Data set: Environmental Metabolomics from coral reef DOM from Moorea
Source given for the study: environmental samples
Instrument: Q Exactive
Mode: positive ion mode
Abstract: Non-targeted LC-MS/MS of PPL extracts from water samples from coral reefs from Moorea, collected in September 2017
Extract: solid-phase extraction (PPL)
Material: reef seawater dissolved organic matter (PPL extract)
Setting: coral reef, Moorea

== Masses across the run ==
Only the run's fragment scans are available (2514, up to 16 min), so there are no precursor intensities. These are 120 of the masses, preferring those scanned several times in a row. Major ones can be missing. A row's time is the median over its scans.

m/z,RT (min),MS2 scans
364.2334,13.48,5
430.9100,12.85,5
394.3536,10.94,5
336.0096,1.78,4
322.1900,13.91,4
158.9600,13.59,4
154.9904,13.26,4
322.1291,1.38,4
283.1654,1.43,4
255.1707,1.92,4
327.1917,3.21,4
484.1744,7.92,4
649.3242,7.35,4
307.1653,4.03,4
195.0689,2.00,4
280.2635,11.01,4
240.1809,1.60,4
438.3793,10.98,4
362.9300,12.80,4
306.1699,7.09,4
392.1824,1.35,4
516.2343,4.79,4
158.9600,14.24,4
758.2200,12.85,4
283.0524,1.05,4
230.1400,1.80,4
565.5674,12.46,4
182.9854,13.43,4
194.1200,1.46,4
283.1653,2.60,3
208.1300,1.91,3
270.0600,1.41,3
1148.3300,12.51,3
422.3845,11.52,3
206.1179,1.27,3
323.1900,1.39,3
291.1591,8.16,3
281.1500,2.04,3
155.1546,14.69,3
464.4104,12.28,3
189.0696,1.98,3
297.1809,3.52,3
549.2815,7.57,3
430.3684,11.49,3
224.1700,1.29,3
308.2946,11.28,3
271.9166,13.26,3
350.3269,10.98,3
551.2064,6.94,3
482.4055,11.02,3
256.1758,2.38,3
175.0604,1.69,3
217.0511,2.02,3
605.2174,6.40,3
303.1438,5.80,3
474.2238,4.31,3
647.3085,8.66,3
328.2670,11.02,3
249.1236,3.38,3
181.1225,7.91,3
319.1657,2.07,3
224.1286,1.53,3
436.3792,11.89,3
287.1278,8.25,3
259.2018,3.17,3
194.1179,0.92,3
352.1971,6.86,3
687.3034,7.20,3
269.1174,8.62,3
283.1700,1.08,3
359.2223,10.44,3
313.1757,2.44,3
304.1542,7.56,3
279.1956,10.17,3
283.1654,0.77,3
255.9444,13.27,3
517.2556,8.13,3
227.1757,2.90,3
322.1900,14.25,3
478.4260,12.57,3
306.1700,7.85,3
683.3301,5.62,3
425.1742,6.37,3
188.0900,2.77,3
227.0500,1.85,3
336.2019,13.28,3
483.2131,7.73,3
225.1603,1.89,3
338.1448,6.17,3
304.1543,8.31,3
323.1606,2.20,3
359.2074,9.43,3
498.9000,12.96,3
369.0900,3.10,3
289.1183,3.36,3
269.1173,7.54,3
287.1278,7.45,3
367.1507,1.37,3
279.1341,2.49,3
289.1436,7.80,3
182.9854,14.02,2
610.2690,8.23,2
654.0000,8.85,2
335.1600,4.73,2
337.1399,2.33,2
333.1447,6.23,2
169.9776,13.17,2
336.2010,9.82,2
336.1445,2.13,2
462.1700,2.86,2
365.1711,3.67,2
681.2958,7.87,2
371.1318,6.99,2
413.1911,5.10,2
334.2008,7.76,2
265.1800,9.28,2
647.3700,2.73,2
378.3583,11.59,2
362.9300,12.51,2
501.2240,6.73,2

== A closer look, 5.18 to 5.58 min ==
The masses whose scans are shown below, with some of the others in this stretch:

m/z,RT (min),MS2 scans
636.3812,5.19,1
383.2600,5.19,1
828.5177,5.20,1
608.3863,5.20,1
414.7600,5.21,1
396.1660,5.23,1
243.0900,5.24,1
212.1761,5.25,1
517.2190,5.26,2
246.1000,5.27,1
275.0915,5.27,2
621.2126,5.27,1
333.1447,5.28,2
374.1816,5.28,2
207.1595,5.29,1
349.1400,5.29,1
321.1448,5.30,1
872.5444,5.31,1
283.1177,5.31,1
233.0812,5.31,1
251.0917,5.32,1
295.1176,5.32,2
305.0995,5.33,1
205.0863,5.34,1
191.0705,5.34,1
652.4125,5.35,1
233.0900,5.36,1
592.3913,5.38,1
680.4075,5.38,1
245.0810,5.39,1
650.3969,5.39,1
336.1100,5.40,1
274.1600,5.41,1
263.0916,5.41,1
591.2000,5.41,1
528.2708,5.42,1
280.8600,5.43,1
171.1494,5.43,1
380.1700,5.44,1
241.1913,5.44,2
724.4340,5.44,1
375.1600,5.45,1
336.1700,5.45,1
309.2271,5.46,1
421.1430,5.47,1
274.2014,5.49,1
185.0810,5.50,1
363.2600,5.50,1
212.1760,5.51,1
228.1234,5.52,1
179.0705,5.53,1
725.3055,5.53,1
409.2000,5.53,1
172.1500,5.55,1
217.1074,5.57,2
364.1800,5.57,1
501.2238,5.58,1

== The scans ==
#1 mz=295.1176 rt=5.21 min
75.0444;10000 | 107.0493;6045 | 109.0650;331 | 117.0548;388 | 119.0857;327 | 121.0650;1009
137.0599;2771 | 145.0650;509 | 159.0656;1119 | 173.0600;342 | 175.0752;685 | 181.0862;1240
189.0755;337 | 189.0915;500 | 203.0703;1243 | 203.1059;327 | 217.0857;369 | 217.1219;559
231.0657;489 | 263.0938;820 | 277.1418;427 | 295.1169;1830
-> Ion C15H19O6+, likely [M+H]+ of C15H18O6; structure open.
Assigned peaks: 75.0444 = C3H7O2+; 107.0493 = C7H7O+; 121.0650 = C8H9O+; 137.0599 = C8H9O2+; 145.0650 = C10H9O+; 159.0656 = C7H11O4+; 175.0752 = C11H11O2+; 181.0862 = C10H13O3+; 189.0915 = C12H13O2+; 203.0703 = C12H11O3+ (C3H8O3 lost); 217.1219 = C14H17O2+ (CH2O4 lost); 231.0657 = C13H11O4+; 295.1169 = C15H19O6+ precursor

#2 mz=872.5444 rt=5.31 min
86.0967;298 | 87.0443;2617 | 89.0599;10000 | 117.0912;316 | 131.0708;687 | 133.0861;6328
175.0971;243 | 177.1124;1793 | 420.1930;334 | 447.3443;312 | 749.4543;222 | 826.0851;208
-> Likely OCCOCCOCCOCCOCCOCCOCCOCCOCCOCCOCCOCCOCCOCCOCCOCCOCCOCCOCCO (C38H78O20, [M+NH4]+).
Possible structures for C38H78O20 [M+NH4]+ (probability): 0.73 OCCOCCOCCOCCOCCOCCOCCOCCOCCOCCOCCOCCOCCOCCOCCOCCOCCOCCOCCO; 0.27 something else
Assigned peaks: 87.0443 = C4H7O2+; 89.0599 = C4H9O2+ from *CCOCCO; 131.0708 = C6H11O3+; 133.0861 = C6H13O3+ from *CCOCCOCCO; 177.1124 = C8H17O4+ from *CCOCCOCCOCCO

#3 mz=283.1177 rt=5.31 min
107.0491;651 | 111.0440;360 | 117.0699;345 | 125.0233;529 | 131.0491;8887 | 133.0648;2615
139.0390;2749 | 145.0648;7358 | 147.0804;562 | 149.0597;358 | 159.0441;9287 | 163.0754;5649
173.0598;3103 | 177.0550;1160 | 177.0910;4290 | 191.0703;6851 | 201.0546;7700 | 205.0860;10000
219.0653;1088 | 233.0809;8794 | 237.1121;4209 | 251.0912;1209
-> Ion C14H19O6+, likely [M+H]+ of C14H18O6; structure open.
Assigned peaks: 107.0491 = C7H7O+; 125.0233 = C6H5O3+; 131.0491 = C9H7O+; 133.0648 = C9H9O+; 139.0390 = C7H7O3+; 145.0648 = C10H9O+; 147.0804 = C10H11O+; 163.0754 = C10H11O2+; 173.0598 = C11H9O2+; 177.0550 = C10H9O3+; 177.0910 = C11H13O2+; 191.0703 = C11H11O3+ (C3H8O3 lost); 201.0546 = C12H9O3+; 205.0860 = C12H13O3+ (C2H6O3 lost); 219.0653 = C12H11O4+; 233.0809 = C13H13O4+; 237.1121 = C13H17O4+ (CH2O2 lost); 251.0912 = C13H15O5+ (CH4O lost)

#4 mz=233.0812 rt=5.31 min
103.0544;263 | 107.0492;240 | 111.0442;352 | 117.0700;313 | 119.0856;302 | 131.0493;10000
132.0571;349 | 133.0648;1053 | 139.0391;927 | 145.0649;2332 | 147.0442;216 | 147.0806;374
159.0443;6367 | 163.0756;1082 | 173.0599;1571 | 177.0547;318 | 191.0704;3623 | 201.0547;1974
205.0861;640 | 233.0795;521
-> The ion is C13H13O4+.
Assigned peaks: 131.0493 = C9H7O+; 133.0648 = C9H9O+; 139.0391 = C7H7O3+ (C6H6O lost); 145.0649 = C10H9O+ (C3H4O3 lost); 159.0443 = C10H7O2+ (C3H6O2 lost); 163.0756 = C10H11O2+ (C3H2O2 lost); 173.0599 = C11H9O2+ (C2H4O2 lost); 191.0704 = C11H11O3+ (C2H2O lost); 201.0547 = C12H9O3+ (CH4O lost); 205.0861 = C12H13O3+ (CO lost); 233.0795 = C13H13O4+ precursor

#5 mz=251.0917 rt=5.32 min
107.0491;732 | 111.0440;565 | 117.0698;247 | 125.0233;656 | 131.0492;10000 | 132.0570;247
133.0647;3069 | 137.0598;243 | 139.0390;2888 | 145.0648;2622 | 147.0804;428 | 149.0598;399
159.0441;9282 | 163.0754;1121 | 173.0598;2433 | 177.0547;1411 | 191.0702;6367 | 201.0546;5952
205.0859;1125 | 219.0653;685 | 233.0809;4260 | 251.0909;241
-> The ion is C13H15O5+.
Assigned peaks: 107.0491 = C7H7O+; 111.0440 = C6H7O2+; 125.0233 = C6H5O3+; 131.0492 = C9H7O+; 133.0647 = C9H9O+; 139.0390 = C7H7O3+; 145.0648 = C10H9O+; 147.0804 = C10H11O+; 159.0441 = C10H7O2+ (C3H8O3 lost); 163.0754 = C10H11O2+ (C3H4O3 lost); 173.0598 = C11H9O2+ (C2H6O3 lost); 177.0547 = C10H9O3+ (C3H6O2 lost); 191.0702 = C11H11O3+ (C2H4O2 lost); 201.0546 = C12H9O3+; 205.0859 = C12H13O3+ (CH2O2 lost); 219.0653 = C12H11O4+ (CH4O lost); 233.0809 = C13H13O4+ (H2O lost); 251.0909 = C13H15O5+ precursor

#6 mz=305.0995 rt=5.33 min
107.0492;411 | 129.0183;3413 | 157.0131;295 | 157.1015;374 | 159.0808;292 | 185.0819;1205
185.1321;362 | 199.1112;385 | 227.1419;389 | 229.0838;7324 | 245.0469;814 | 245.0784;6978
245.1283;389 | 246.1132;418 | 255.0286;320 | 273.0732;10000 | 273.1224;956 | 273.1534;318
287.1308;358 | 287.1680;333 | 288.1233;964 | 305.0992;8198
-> Appears at about the same time as scan 3, and together they fit one molecule, C14H18O6, as [M+H]+ there and [M+Na]+ here. That would make the ion C14H18NaO6+.
Assigned peaks: 107.0492 = C7H7O+; 129.0183 = C5H5O4+; 185.0819 = C9H13O4+; 229.0838 = C12H14NaO3+ (C2H4O3 lost); 245.0784 = C12H14NaO4+ (C2H4O2 lost); 273.0732 = C13H14NaO5+ (CH4O lost); 305.0992 = C14H18NaO6+ precursor

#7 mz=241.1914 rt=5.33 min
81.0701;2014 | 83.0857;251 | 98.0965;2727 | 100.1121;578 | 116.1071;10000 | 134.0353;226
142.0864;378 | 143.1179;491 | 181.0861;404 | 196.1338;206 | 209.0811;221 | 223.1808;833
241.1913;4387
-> The ion is C13H25N2O2+.
Assigned peaks: 81.0701 = C6H9+; 98.0965 = C6H12N+; 100.1121 = C6H14N+; 116.1071 = C6H14NO+; 143.1179 = C7H15N2O+ (C6H10O lost); 223.1808 = C13H23N2O+ (H2O lost); 241.1913 = C13H25N2O2+ precursor

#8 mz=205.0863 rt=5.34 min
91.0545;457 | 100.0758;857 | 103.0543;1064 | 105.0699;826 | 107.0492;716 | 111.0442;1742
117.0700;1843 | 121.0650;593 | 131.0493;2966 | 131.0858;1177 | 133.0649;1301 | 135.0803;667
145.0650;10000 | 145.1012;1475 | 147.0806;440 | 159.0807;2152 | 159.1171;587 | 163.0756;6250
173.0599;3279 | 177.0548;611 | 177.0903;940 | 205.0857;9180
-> The ion is C12H13O3+.
Assigned peaks: 91.0545 = C7H7+; 103.0543 = C8H7+; 105.0699 = C8H9+; 107.0492 = C7H7O+ (C5H6O2 lost); 111.0442 = C6H7O2+ (C6H6O lost); 117.0700 = C9H9+ (C3H4O3 lost); 121.0650 = C8H9O+ (C4H4O2 lost); 131.0493 = C9H7O+ (C3H6O2 lost); 131.0858 = C10H11+ (C2H2O3 lost); 133.0649 = C9H9O+ (C3H4O2 lost); 135.0803 = C9H11O+ (C3H2O2 lost); 145.0650 = C10H9O+ (C2H4O2 lost); 147.0806 = C10H11O+ (C2H2O2 lost); 159.0807 = C11H11O+ (CH2O2 lost); 163.0756 = C10H11O2+ (C2H2O lost); 173.0599 = C11H9O2+ (CH4O lost); 177.0548 = C10H9O3+ (C2H4 lost); 177.0903 = C11H13O2+ (CO lost); 205.0857 = C12H13O3+ precursor

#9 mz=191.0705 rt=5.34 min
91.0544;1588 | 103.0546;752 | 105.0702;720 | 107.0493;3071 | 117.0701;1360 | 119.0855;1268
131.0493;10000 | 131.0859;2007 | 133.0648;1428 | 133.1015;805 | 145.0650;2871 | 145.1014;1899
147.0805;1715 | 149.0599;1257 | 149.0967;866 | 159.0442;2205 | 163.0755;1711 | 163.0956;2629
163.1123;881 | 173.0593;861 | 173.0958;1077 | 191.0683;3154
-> The ion is C11H11O3+.
Assigned peaks: 91.0544 = C7H7+; 103.0546 = C8H7+ (C3H4O3 lost); 105.0702 = C8H9+ (C3H2O3 lost); 107.0493 = C7H7O+ (C4H4O2 lost); 117.0701 = C9H9+ (C2H2O3 lost); 119.0855 = C9H11+ (C2O3 lost); 131.0493 = C9H7O+ (C2H4O2 lost); 133.0648 = C9H9O+ (C2H2O2 lost); 145.0650 = C10H9O+ (CH2O2 lost); 147.0805 = C10H11O+ (CO2 lost); 149.0599 = C9H9O2+ (C2H2O lost); 159.0442 = C10H7O2+ (CH4O lost); 163.0755 = C10H11O2+ (CO lost); 173.0593 = C11H9O2+ (H2O lost); 191.0683 = C11H11O3+ precursor

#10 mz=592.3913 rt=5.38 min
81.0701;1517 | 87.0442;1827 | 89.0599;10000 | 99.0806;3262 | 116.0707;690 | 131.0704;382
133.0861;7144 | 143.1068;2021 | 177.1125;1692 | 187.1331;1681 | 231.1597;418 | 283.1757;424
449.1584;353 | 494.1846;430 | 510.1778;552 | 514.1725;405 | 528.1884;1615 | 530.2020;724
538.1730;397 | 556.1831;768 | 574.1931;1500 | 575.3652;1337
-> Ion C26H58NO13+, likely [M+NH4]+ of C26H54O13; structure open. Likely class: Organooxygen compounds.
Assigned peaks: 81.0701 = C6H9+; 87.0442 = C4H7O2+; 89.0599 = C4H9O2+; 99.0806 = C6H11O+; 133.0861 = C6H13O3+; 143.1068 = C8H15O2+; 177.1125 = C8H17O4+; 187.1331 = C10H19O3+; 231.1597 = C12H23O4+; 283.1757 = C12H27O7+; 575.3652 = C26H55O13+ (NH3 lost)

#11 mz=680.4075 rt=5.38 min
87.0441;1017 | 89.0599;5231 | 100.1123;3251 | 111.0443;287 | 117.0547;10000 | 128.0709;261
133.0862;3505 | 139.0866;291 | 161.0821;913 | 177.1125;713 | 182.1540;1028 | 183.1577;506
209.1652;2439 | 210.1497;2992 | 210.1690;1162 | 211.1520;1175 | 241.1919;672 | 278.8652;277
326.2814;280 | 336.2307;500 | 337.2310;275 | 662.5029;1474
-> The ion is C29H62NO16+. Likely class: Carboxylic acids and derivatives.
Assigned peaks: 87.0441 = C4H7O2+; 89.0599 = C4H9O2+; 117.0547 = C5H9O3+; 133.0862 = C6H13O3+; 177.1125 = C8H17O4+; 182.1540 = C11H20NO+; 210.1497 = C12H20NO2+

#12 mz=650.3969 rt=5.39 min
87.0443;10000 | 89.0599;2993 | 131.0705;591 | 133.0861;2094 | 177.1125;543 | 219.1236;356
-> Likely CC(=O)OCCOCCOCCOCCOCCOCCOCCOCCOCCOCCOCCOCCOCCO (C28H56O15, [M+NH4]+). Likely class: Carboxylic acids and derivatives.
Possible structures for C28H56O15 [M+NH4]+ (probability): 0.75 CC(=O)OCCOCCOCCOCCOCCOCCOCCOCCOCCOCCOCCOCCOCCO; 0.25 something else
Assigned peaks: 87.0443 = C4H7O2+; 89.0599 = C4H9O2+; 131.0705 = C6H11O3+; 133.0861 = C6H13O3+; 177.1125 = C8H17O4+

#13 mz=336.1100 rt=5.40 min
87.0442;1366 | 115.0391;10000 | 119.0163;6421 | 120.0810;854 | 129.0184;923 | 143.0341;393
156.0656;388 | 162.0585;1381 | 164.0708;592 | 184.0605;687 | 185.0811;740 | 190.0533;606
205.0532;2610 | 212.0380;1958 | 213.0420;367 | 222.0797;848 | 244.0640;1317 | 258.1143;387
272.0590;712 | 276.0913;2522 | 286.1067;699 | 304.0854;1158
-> Ion C13H22NO7S+, likely [M+H]+ of C13H21NO7S; structure open.
Possible structures for C13H21NO7S [M+H]+ (probability): 0.17 COC(=O)CCSCC(NC(=O)CCC(=O)OC)C(=O)OC (in silico); 0.83 something else
Assigned peaks: 87.0442 = C4H7O2+; 115.0391 = C5H7O3+; 119.0163 = C4H7O2S+; 120.0810 = C8H10N+; 129.0184 = C5H5O4+; 162.0585 = C6H12NO2S+; 164.0708 = C9H10NO2+; 184.0605 = C8H10NO4+; 185.0811 = C9H13O4+; 190.0533 = C7H12NO3S+; 205.0532 = C8H13O4S+; 222.0797 = C8H16NO4S+; 244.0640 = C10H14NO4S+ (C3H8O3 lost); 272.0590 = C11H14NO5S+; 276.0913 = C11H18NO5S+ (C2H4O2 lost); 304.0854 = C12H18NO6S+ (CH4O lost)

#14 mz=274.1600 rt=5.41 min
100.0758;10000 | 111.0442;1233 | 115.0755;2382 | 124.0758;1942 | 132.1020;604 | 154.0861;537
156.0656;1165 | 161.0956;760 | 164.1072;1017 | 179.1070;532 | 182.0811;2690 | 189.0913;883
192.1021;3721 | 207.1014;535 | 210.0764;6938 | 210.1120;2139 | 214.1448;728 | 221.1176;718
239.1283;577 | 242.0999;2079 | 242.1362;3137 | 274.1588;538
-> Fragments with one fitting formula: 132.1020 C6H14NO2+, 124.0758 C7H10NO+, 115.0755 C6H11O2+, 111.0442 C6H7O2+, 100.0758 C5H10NO+. No formula scored well. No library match.

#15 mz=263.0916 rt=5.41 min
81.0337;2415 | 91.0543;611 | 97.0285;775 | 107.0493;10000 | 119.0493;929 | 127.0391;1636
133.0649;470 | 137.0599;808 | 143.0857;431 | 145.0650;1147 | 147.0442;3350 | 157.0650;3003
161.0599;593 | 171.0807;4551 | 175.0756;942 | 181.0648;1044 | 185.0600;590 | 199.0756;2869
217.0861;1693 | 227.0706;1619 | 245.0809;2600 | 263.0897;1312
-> The ion is C14H15O5+.
Assigned peaks: 81.0337 = C5H5O+; 91.0543 = C7H7+; 97.0285 = C5H5O2+; 107.0493 = C7H7O+; 119.0493 = C8H7O+; 127.0391 = C6H7O3+; 133.0649 = C9H9O+; 137.0599 = C8H9O2+; 143.0857 = C11H11+; 145.0650 = C10H9O+; 147.0442 = C9H7O2+; 157.0650 = C11H9O+; 161.0599 = C10H9O2+; 171.0807 = C12H11O+ (C2H4O4 lost); 175.0756 = C11H11O2+ (C3H4O3 lost); 181.0648 = C13H9O+; 185.0600 = C12H9O2+ (C2H6O3 lost); 199.0756 = C13H11O2+ (CH2O2 + H2O lost); 217.0861 = C13H13O3+ (CH2O2 lost); 227.0706 = C14H11O3+ (2 H2O lost); 245.0809 = C14H13O4+ (H2O lost); 263.0897 = C14H15O5+ precursor

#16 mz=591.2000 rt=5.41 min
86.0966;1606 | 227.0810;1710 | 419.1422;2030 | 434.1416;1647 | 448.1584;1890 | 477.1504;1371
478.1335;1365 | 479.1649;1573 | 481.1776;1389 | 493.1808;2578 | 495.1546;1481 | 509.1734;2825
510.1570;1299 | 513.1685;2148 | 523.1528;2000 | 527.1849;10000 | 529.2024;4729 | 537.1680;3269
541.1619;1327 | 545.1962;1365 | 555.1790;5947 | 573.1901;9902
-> Mass differences fit H2O to 573.1901, 2 H2O to 555.1790, 3 H2O to 537.1680, CH2O2 + H2O to 527.1849. Tentative formulas, best first: C22H36N2NaO15+ 0.65. The first would be C22H36N2O15 as [M+Na]+. If C22H36N2NaO15+: fragment formulas: 573.1901 C22H34N2NaO14+, 545.1962 C21H34N2NaO13+, 529.2024 C21H34N2NaO12+, 527.1849 C21H32N2NaO12+, 513.1685 C20H30N2NaO12+, 227.0810 C13H11N2O2+, 86.0966 C5H12N+. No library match.

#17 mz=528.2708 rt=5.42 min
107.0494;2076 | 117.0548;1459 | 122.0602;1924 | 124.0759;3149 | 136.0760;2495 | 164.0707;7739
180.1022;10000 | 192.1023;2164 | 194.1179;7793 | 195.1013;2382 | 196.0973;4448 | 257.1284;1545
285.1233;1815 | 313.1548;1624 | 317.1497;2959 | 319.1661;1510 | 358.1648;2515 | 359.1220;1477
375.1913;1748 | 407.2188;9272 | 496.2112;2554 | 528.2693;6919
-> Ion C28H38N3O7+, likely [M+H]+ of C28H37N3O7; structure open.
Assigned peaks: 107.0494 = C7H7O+; 117.0548 = C5H9O3+; 122.0602 = C7H8NO+; 124.0759 = C7H10NO+; 136.0760 = C8H10NO+; 164.0707 = C9H10NO2+; 180.1022 = C10H14NO2+; 192.1023 = C11H14NO2+; 194.1179 = C11H16NO2+; 195.1013 = C11H15O3+; 196.0973 = C10H14NO3+; 257.1284 = C15H17N2O2+; 285.1233 = C16H17N2O3+; 313.1548 = C18H21N2O3+; 317.1497 = C17H21N2O4+; 319.1661 = C17H23N2O4+; 358.1648 = C20H24NO5+; 375.1913 = C20H27N2O5+; 407.2188 = C21H31N2O6+; 528.2693 = C28H38N3O7+ precursor

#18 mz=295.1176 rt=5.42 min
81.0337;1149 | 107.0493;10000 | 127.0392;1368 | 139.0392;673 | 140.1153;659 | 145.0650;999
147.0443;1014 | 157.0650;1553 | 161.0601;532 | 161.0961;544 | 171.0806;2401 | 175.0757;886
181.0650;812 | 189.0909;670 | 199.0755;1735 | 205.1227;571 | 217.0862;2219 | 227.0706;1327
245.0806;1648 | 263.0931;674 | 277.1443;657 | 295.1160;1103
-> Ion C15H19O6+, likely [M+H]+ of C15H18O6; structure open.
Assigned peaks: 81.0337 = C5H5O+; 107.0493 = C7H7O+; 127.0392 = C6H7O3+; 139.0392 = C7H7O3+; 145.0650 = C10H9O+; 147.0443 = C9H7O2+; 157.0650 = C11H9O+; 161.0601 = C10H9O2+; 161.0961 = C11H13O+; 171.0806 = C12H11O+; 175.0757 = C11H11O2+; 181.0650 = C13H9O+; 189.0909 = C12H13O2+; 199.0755 = C13H11O2+; 205.1227 = C13H17O2+ (C2H2O4 lost); 217.0862 = C13H13O3+ (C2H6O3 lost); 227.0706 = C14H11O3+; 245.0806 = C14H13O4+; 295.1160 = C15H19O6+ precursor

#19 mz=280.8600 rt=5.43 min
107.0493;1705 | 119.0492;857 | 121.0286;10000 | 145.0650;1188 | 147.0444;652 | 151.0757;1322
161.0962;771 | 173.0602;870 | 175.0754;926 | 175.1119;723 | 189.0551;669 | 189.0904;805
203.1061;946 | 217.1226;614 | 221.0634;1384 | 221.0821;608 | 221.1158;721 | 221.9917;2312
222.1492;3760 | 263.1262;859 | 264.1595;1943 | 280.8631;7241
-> No formula scored well. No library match.

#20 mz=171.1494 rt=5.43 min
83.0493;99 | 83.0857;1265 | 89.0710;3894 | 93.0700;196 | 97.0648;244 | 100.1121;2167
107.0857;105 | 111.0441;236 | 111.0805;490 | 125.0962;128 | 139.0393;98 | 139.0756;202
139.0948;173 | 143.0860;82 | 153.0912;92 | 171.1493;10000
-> Ion C9H19N2O+, likely [M+H]+ of C9H18N2O; structure open.
Assigned peaks: 83.0857 = C6H11+ (C3H8N2O lost); 89.0710 = C3H9N2O+ (C6H10 lost); 93.0700 = C7H9+; 97.0648 = C6H9O+ (C3H10N2 lost); 100.1121 = C6H14N+ (C3H5NO lost); 111.0805 = C7H11O+ (C2H8N2 lost); 171.1493 = C9H19N2O+ precursor

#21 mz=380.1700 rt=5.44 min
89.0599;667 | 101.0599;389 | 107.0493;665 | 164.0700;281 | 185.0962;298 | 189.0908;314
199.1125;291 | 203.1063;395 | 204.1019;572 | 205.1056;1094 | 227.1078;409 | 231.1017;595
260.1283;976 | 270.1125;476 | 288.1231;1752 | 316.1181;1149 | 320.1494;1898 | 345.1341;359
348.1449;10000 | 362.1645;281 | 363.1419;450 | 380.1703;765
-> Ion C19H26NO7+, likely [M+H]+ of C19H25NO7; structure open.
Assigned peaks: 89.0599 = C4H9O2+; 107.0493 = C7H7O+; 204.1019 = C12H14NO2+; 227.1078 = C15H15O2+; 231.1017 = C14H15O3+; 260.1283 = C15H18NO3+; 270.1125 = C16H16NO3+; 288.1231 = C16H18NO4+ (C3H8O3 lost); 316.1181 = C17H18NO5+; 320.1494 = C17H22NO5+ (C2H4O2 lost); 348.1449 = C18H22NO6+ (CH4O lost); 380.1703 = C19H26NO7+ precursor

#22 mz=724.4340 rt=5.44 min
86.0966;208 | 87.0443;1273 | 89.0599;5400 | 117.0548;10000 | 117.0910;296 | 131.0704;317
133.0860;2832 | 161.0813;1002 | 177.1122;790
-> Ion C31H66NO17+, likely [M+NH4]+ of C31H62O17; structure open.
Possible structures for C31H62O17 [M+NH4]+ (probability): 0.44 COC(=O)COCCOCCOCCOCCOCCOCCOCCOCCOCCOCCOCCOCCOCCOCCO; 0.09 O=C(O)CCOCCOCCOCCOCCOCCOCCOCCOCCOCCOCCOCCOCCOCCOCCO; 0.47 something else
Assigned peaks: 87.0443 = C4H7O2+; 89.0599 = C4H9O2+; 117.0548 = C5H9O3+; 133.0860 = C6H13O3+; 161.0813 = C7H13O4+; 177.1122 = C8H17O4+

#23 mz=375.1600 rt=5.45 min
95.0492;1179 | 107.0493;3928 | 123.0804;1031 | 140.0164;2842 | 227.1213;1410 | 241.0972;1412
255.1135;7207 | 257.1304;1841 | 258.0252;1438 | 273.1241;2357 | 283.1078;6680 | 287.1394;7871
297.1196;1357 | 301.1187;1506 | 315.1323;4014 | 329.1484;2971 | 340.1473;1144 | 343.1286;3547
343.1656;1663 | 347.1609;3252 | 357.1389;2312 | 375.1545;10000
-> Fragments with one fitting formula: 123.0804 C8H11O+, 107.0493 C7H7O+, 95.0492 C6H7O+. No formula scored well. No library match.

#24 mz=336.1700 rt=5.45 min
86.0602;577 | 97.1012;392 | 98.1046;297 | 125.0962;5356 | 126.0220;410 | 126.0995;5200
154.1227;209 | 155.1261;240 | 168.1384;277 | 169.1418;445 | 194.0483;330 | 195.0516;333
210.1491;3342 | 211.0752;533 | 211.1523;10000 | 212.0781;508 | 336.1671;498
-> Fragments with one fitting formula: 125.0962 C8H13O+, 86.0602 C4H8NO+. No formula scored well. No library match.

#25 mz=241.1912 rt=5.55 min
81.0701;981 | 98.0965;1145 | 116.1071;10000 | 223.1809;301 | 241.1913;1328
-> The ion is C13H25N2O2+.
Assigned peaks: 81.0701 = C6H9+; 98.0965 = C6H12N+; 116.1071 = C6H14NO+; 241.1913 = C13H25N2O2+ precursor

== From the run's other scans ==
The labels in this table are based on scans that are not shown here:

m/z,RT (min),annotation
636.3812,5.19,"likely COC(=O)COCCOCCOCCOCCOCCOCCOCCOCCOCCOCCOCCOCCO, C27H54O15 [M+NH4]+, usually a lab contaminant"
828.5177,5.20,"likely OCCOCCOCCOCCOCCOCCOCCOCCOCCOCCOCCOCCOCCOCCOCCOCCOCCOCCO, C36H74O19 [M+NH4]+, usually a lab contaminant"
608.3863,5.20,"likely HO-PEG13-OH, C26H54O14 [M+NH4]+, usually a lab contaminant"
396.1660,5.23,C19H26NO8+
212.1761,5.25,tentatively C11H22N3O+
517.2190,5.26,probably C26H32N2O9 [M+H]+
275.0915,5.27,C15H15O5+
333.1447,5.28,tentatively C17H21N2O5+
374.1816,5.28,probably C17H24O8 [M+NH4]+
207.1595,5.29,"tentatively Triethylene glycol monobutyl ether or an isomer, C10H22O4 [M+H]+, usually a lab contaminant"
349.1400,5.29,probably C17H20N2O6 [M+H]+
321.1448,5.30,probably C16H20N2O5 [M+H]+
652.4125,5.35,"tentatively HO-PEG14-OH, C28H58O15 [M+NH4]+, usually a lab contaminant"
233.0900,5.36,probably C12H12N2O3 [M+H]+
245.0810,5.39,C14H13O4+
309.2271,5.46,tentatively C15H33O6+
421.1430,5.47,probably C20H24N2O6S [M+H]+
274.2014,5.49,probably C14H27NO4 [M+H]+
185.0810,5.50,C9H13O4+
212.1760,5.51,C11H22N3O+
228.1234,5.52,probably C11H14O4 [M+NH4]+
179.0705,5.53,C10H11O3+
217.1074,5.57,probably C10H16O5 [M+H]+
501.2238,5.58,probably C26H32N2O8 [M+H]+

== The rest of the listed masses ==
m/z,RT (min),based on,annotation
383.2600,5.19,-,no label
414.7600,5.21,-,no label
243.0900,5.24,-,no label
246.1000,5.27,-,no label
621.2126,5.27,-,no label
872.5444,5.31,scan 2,"likely OCCOCCOCCOCCOCCOCCOCCOCCOCCOCCOCCOCCOCCOCCOCCOCCOCCOCCOCCO, C38H78O20 [M+NH4]+, usually a lab contaminant"
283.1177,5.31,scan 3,probably C14H18O6 [M+H]+
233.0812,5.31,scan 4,C13H13O4+
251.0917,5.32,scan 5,C13H15O5+
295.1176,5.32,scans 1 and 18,probably C15H18O6 [M+H]+
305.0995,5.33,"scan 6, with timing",probably [M+Na]+ of the molecule that gives 283.1177 (C14H18O6)
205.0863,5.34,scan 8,C12H13O3+
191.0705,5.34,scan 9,C11H11O3+
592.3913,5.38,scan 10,probably C26H54O13 [M+NH4]+
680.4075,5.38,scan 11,C29H62NO16+
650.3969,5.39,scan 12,"likely CC(=O)OCCOCCOCCOCCOCCOCCOCCOCCOCCOCCOCCOCCOCCO, C28H56O15 [M+NH4]+, usually a lab contaminant"
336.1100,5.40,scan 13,probably C13H21NO7S [M+H]+
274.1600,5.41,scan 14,no label
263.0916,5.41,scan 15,C14H15O5+
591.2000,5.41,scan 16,no label
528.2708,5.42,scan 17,probably C28H37N3O7 [M+H]+
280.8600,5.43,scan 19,no label
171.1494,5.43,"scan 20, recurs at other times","probably C9H18N2O [M+H]+ (perhaps background, or a peak's tail)"
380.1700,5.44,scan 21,probably C19H25NO7 [M+H]+
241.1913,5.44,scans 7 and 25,C13H25N2O2+
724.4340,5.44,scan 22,probably C31H62O17 [M+NH4]+
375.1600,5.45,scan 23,no label
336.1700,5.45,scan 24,no label
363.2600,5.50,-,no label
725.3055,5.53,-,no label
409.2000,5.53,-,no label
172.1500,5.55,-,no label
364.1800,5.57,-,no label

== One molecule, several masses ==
- At 5.31 min, 2 masses probably come from one molecule, C14H18O6: 283.1177 [M+H]+ and 305.0995 [M+Na]+.